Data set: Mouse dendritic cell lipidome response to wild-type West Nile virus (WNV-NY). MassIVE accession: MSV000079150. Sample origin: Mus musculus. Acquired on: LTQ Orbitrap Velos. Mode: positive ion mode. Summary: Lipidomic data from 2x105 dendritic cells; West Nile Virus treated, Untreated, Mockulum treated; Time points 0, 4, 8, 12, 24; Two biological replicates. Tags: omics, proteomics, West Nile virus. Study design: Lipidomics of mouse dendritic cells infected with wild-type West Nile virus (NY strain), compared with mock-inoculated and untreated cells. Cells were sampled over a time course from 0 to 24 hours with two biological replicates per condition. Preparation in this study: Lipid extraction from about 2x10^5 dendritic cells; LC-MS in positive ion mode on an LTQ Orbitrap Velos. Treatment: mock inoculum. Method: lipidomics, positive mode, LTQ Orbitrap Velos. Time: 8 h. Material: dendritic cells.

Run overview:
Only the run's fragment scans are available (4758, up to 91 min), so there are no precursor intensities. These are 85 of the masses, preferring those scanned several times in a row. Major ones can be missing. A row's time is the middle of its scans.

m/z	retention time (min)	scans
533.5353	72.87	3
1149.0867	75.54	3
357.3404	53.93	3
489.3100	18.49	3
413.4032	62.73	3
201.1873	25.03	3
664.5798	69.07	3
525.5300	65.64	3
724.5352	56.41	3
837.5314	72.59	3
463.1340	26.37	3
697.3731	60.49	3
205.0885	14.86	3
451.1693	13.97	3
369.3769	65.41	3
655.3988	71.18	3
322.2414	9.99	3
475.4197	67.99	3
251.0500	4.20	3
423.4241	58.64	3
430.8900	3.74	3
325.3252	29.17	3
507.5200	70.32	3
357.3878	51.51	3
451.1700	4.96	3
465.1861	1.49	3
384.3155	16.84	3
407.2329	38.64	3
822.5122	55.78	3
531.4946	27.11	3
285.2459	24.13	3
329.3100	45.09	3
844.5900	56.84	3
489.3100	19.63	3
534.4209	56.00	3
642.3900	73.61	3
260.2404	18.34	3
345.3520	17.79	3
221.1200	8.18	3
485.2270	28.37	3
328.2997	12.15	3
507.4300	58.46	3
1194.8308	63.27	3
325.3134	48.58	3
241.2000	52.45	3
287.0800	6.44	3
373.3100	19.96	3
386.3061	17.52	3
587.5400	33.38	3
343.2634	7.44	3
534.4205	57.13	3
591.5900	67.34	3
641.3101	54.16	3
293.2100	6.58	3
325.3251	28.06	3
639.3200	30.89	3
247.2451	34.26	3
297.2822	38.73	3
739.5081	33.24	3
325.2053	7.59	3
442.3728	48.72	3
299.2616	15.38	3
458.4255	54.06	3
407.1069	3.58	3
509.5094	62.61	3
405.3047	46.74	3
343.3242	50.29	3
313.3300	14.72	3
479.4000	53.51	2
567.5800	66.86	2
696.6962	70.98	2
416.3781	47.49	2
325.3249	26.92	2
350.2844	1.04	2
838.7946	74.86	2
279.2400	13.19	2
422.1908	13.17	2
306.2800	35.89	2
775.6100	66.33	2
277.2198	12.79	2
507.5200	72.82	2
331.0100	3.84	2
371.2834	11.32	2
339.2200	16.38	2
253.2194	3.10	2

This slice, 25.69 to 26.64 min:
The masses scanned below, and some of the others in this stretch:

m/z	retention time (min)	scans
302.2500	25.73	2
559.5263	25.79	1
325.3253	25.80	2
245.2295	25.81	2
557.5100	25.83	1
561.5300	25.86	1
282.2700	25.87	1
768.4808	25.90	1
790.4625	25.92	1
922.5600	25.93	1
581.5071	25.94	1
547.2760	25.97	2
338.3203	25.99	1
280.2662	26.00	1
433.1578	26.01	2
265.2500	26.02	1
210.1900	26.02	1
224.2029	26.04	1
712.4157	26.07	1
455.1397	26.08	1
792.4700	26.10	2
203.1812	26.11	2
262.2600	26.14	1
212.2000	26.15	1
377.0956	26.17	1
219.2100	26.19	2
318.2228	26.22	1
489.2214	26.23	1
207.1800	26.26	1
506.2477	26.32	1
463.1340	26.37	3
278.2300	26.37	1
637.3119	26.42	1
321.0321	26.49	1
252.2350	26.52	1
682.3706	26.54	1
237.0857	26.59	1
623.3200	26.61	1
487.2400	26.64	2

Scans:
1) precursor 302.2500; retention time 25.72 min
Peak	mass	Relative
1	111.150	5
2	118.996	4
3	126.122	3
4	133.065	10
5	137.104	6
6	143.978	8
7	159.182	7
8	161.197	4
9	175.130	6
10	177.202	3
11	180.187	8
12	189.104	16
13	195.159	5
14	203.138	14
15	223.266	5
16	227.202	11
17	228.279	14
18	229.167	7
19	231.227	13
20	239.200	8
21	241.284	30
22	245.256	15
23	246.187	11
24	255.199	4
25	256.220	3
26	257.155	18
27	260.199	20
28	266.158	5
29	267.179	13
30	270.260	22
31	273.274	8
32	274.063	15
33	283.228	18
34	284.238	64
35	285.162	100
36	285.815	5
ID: Tentative composition C20H32NO+.

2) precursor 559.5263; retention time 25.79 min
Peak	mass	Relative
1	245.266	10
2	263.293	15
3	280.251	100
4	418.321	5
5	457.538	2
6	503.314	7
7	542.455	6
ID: Tentative composition C36H67N2O2+. A better scan would help confirm this.

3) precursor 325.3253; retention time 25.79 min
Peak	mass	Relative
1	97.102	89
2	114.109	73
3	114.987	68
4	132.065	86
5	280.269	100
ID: Tentative composition C20H41N2O+. A better scan would help confirm this.

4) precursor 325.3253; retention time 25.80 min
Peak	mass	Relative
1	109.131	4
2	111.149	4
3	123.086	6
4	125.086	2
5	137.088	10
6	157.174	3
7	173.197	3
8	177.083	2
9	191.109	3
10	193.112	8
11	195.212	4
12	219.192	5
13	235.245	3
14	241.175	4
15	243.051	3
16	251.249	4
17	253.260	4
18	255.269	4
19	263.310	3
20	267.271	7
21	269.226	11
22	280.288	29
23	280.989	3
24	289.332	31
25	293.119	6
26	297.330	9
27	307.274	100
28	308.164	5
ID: Tentative composition C20H41N2O+. A better scan would help confirm this. Some main peaks are unassigned, so the spectrum may be mixed.

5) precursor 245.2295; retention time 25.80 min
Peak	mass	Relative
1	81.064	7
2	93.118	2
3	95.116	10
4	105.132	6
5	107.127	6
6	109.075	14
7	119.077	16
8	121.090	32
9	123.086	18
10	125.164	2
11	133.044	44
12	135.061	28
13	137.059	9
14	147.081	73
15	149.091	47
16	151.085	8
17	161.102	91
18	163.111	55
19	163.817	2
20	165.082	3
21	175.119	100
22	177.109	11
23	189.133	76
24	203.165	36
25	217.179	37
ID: Tentative composition C18H29+. A better scan would help confirm this. Some main peaks are unassigned, so the spectrum may be mixed.

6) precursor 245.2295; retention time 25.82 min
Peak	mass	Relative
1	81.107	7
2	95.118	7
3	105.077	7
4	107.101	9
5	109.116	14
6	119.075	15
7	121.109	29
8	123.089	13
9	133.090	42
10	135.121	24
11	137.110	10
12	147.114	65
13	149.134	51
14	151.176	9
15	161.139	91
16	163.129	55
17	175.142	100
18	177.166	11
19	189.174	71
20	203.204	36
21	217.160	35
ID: Tentative composition C18H29+. A better scan would help confirm this. Some main peaks are unassigned, so the spectrum may be mixed.

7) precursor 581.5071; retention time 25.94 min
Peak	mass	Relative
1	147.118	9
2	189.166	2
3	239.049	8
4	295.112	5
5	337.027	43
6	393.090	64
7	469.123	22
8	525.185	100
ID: The ion is C36H66N2NaO2+. This ion alone may not settle the call. Some main peaks are unassigned, so the spectrum may be mixed.

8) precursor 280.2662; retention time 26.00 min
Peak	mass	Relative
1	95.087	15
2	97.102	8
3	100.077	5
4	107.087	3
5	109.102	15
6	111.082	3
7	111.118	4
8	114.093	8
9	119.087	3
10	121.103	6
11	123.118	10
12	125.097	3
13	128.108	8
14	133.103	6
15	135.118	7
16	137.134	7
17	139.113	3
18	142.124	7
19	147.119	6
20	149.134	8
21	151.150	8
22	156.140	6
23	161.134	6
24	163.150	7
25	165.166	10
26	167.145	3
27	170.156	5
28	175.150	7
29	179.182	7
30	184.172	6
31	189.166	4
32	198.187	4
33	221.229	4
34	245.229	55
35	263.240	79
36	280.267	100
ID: A weak lead: FA 18:2 amide, C18H33NO, [M+H]+.
Fragment ions:
280.267 C18H34NO+ (precursor)
263.240 C18H31O+ loss of NH3
245.229 C18H29+ loss of H2O + NH3
221.229 C16H29+ loss of C2H5NO
198.187 C12H24NO+ loss of C6H10
184.172 C11H22NO+ loss of C7H12
179.182 C13H23+ loss of C5H11NO
170.156 C10H20NO+ loss of C8H14
165.166 C12H21+ loss of C6H13NO
163.150 C12H19+ loss of C6H15NO
156.140 C9H18NO+ loss of C9H16
151.150 C11H19+ loss of C7H15NO
149.134 C11H17+ loss of C7H17NO
147.119 C11H15+
142.124 C8H16NO+ loss of C10H18
137.134 C10H17+ loss of C8H17NO
135.118 C10H15+ loss of C8H19NO
133.103 C10H13+
128.108 C7H14NO+ loss of C11H20
125.097 C8H13O+ loss of C10H21N
123.118 C9H15+ loss of C9H19NO
121.103 C9H13+ loss of C9H21NO
114.093 C6H12NO+ loss of C12H22
111.118 C8H15+ loss of C10H19NO
109.102 C8H13+ loss of C10H21NO
100.077 C5H10NO+ loss of C13H24
97.102 C7H13+ loss of C11H21NO
95.087 C7H11+ loss of C11H23NO

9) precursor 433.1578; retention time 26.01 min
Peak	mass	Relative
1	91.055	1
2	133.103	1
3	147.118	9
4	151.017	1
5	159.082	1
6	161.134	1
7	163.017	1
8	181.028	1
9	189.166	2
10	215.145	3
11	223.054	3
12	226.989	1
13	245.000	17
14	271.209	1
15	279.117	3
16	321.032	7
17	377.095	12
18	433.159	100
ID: Precursor loses C4H8 to 377.095. Tentative formulas, best first: C20H25N4O5S+ 0.22.

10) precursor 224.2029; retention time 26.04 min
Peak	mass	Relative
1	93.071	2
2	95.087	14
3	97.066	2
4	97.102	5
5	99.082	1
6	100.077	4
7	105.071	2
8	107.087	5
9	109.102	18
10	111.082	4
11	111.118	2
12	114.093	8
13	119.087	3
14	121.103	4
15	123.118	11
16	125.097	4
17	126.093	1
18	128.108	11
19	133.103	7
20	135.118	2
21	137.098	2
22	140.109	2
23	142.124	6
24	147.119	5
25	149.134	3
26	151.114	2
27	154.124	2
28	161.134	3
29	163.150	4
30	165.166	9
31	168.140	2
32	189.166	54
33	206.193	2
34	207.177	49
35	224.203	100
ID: A weak lead: FA 14:2 amide, C14H25NO, [M+H]+.
Fragment ions:
224.203 C14H26NO+ (precursor)
207.177 C14H23O+ loss of NH3
189.166 C14H21+ loss of H2O + NH3
165.166 C12H21+ loss of C2H5NO
163.150 C12H19+ loss of C2H7NO
161.134 C12H17+
149.134 C11H17+ loss of C3H9NO
147.119 C11H15+
142.124 C8H16NO+ loss of C6H10
128.108 C7H14NO+ loss of C7H12
125.097 C8H13O+ loss of C6H13N
123.118 C9H15+ loss of C5H11NO
121.103 C9H13+ loss of C5H13NO
119.087 C9H11+
114.093 C6H12NO+ loss of C8H14
111.082 C7H11O+ loss of C7H15N
109.102 C8H13+ loss of C6H13NO
107.087 C8H11+ loss of C6H15NO
100.077 C5H10NO+ loss of C9H16
97.102 C7H13+ loss of C7H13NO
95.087 C7H11+ loss of C7H15NO

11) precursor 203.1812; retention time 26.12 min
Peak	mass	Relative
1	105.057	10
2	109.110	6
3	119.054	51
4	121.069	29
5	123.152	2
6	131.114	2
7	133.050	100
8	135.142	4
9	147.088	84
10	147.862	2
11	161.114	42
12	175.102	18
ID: The ion is C15H23+. A better scan would help confirm this. Some main peaks are unassigned, so the spectrum may be mixed.

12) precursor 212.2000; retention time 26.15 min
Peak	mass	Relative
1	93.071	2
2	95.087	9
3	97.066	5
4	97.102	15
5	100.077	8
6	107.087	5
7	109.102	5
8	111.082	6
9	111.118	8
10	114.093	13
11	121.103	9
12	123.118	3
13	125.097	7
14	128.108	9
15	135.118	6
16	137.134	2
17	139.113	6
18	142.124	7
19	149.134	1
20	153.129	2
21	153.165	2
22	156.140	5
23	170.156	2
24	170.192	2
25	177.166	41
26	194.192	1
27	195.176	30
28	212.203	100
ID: Likely formula C13H25NO ([M+H]+, ion C13H26NO+).
Fragment ions:
212.203 C13H26NO+ (precursor)
195.176 C13H23O+ loss of NH3
177.166 C13H21+ loss of H2O + NH3
170.192 C11H24N+ loss of C2H2O
156.140 C9H18NO+ loss of C4H8
153.165 C11H21+ loss of C2H5NO
153.129 C10H17O+ loss of C3H9N
142.124 C8H16NO+ loss of C5H10
139.113 C9H15O+ loss of C4H11N
137.134 C10H17+ loss of C3H9NO
135.118 C10H15+
128.108 C7H14NO+ loss of C6H12
125.097 C8H13O+ loss of C5H13N
123.118 C9H15+ loss of C4H11NO
114.093 C6H12NO+ loss of C7H14
111.118 C8H15+ loss of C5H11NO
111.082 C7H11O+ loss of C6H15N
109.102 C8H13+ loss of C5H13NO
107.087 C8H11+
100.077 C5H10NO+ loss of C8H16
97.102 C7H13+ loss of C6H13NO
97.066 C6H9O+ loss of C7H17N
95.087 C7H11+ loss of C6H15NO
93.071 C7H9+

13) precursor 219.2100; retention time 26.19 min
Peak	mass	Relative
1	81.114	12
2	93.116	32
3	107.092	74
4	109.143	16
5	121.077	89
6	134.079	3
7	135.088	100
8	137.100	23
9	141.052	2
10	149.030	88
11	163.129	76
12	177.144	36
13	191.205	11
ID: The ion is C16H27+. A better scan would help confirm this. Some main peaks are unassigned, so the spectrum may be mixed.

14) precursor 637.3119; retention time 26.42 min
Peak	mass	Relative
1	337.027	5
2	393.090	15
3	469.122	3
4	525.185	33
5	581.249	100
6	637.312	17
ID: Precursor loses C4H8 to 581.249. Tentative formulas, best first: C29H49O15+ 0.43.

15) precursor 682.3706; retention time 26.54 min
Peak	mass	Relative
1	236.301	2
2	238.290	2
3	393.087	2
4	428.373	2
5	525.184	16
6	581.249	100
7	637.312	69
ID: Precursor loses C2H7N to 637.312. Tentative formulas, best first: C31H56NO15+ 0.17.

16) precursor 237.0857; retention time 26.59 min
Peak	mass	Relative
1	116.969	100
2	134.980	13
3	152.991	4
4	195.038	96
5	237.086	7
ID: Likely calcium adduct ion: CaC8H21O3S+.

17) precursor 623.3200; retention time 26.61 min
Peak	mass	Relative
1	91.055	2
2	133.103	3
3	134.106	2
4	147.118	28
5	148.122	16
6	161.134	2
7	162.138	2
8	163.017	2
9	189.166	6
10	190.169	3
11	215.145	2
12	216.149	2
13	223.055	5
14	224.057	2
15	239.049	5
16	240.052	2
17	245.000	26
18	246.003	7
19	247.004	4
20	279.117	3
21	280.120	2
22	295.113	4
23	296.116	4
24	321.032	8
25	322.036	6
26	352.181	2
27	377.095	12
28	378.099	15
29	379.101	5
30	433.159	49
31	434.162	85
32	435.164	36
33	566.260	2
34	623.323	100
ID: Tentative composition C33H51O7P2+. The selected precursor is its M+2 isotope peak.

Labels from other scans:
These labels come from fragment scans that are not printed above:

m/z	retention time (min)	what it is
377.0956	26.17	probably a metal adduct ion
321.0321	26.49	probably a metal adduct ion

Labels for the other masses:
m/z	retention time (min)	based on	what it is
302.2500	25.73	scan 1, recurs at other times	tentatively C20H32NO+ (perhaps background, or a peak's tail)
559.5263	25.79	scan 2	tentatively C36H67N2O2+
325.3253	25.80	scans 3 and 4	tentatively C20H41N2O+
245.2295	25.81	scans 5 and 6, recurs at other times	tentatively C18H29+ (the spectrum may be mixed) (perhaps background, or a peak's tail)
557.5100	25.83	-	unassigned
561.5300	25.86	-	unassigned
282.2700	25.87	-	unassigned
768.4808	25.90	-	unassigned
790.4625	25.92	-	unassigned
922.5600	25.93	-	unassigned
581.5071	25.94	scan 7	probably C36H66N2NaO2+ (the spectrum may be mixed)
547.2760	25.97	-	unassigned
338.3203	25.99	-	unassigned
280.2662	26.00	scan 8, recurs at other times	tentatively FA 18:2 amide, C18H33NO [M+H]+ (perhaps background, or a peak's tail)
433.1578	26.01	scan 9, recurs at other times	unassigned (perhaps background, or a peak's tail)
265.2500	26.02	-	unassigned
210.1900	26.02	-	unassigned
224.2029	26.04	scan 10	tentatively FA 14:2 amide, C14H25NO [M+H]+
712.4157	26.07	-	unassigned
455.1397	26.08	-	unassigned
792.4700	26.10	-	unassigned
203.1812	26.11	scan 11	probably C15H23+ (the spectrum may be mixed)
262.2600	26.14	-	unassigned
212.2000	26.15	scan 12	probably C13H25NO [M+H]+
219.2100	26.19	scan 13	probably C16H27+ (the spectrum may be mixed)
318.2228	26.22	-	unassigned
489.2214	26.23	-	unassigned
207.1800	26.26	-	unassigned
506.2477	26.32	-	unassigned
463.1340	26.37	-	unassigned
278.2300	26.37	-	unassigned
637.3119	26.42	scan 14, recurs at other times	unassigned (perhaps background, or a peak's tail)
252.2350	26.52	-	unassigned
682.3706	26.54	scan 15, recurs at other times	unassigned (perhaps background, or a peak's tail)
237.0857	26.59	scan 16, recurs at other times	probably a calcium adduct ion (perhaps background, or a peak's tail)
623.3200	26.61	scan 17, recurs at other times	perhaps an isotope peak of C33H51O7P2+ (perhaps background, or a peak's tail)
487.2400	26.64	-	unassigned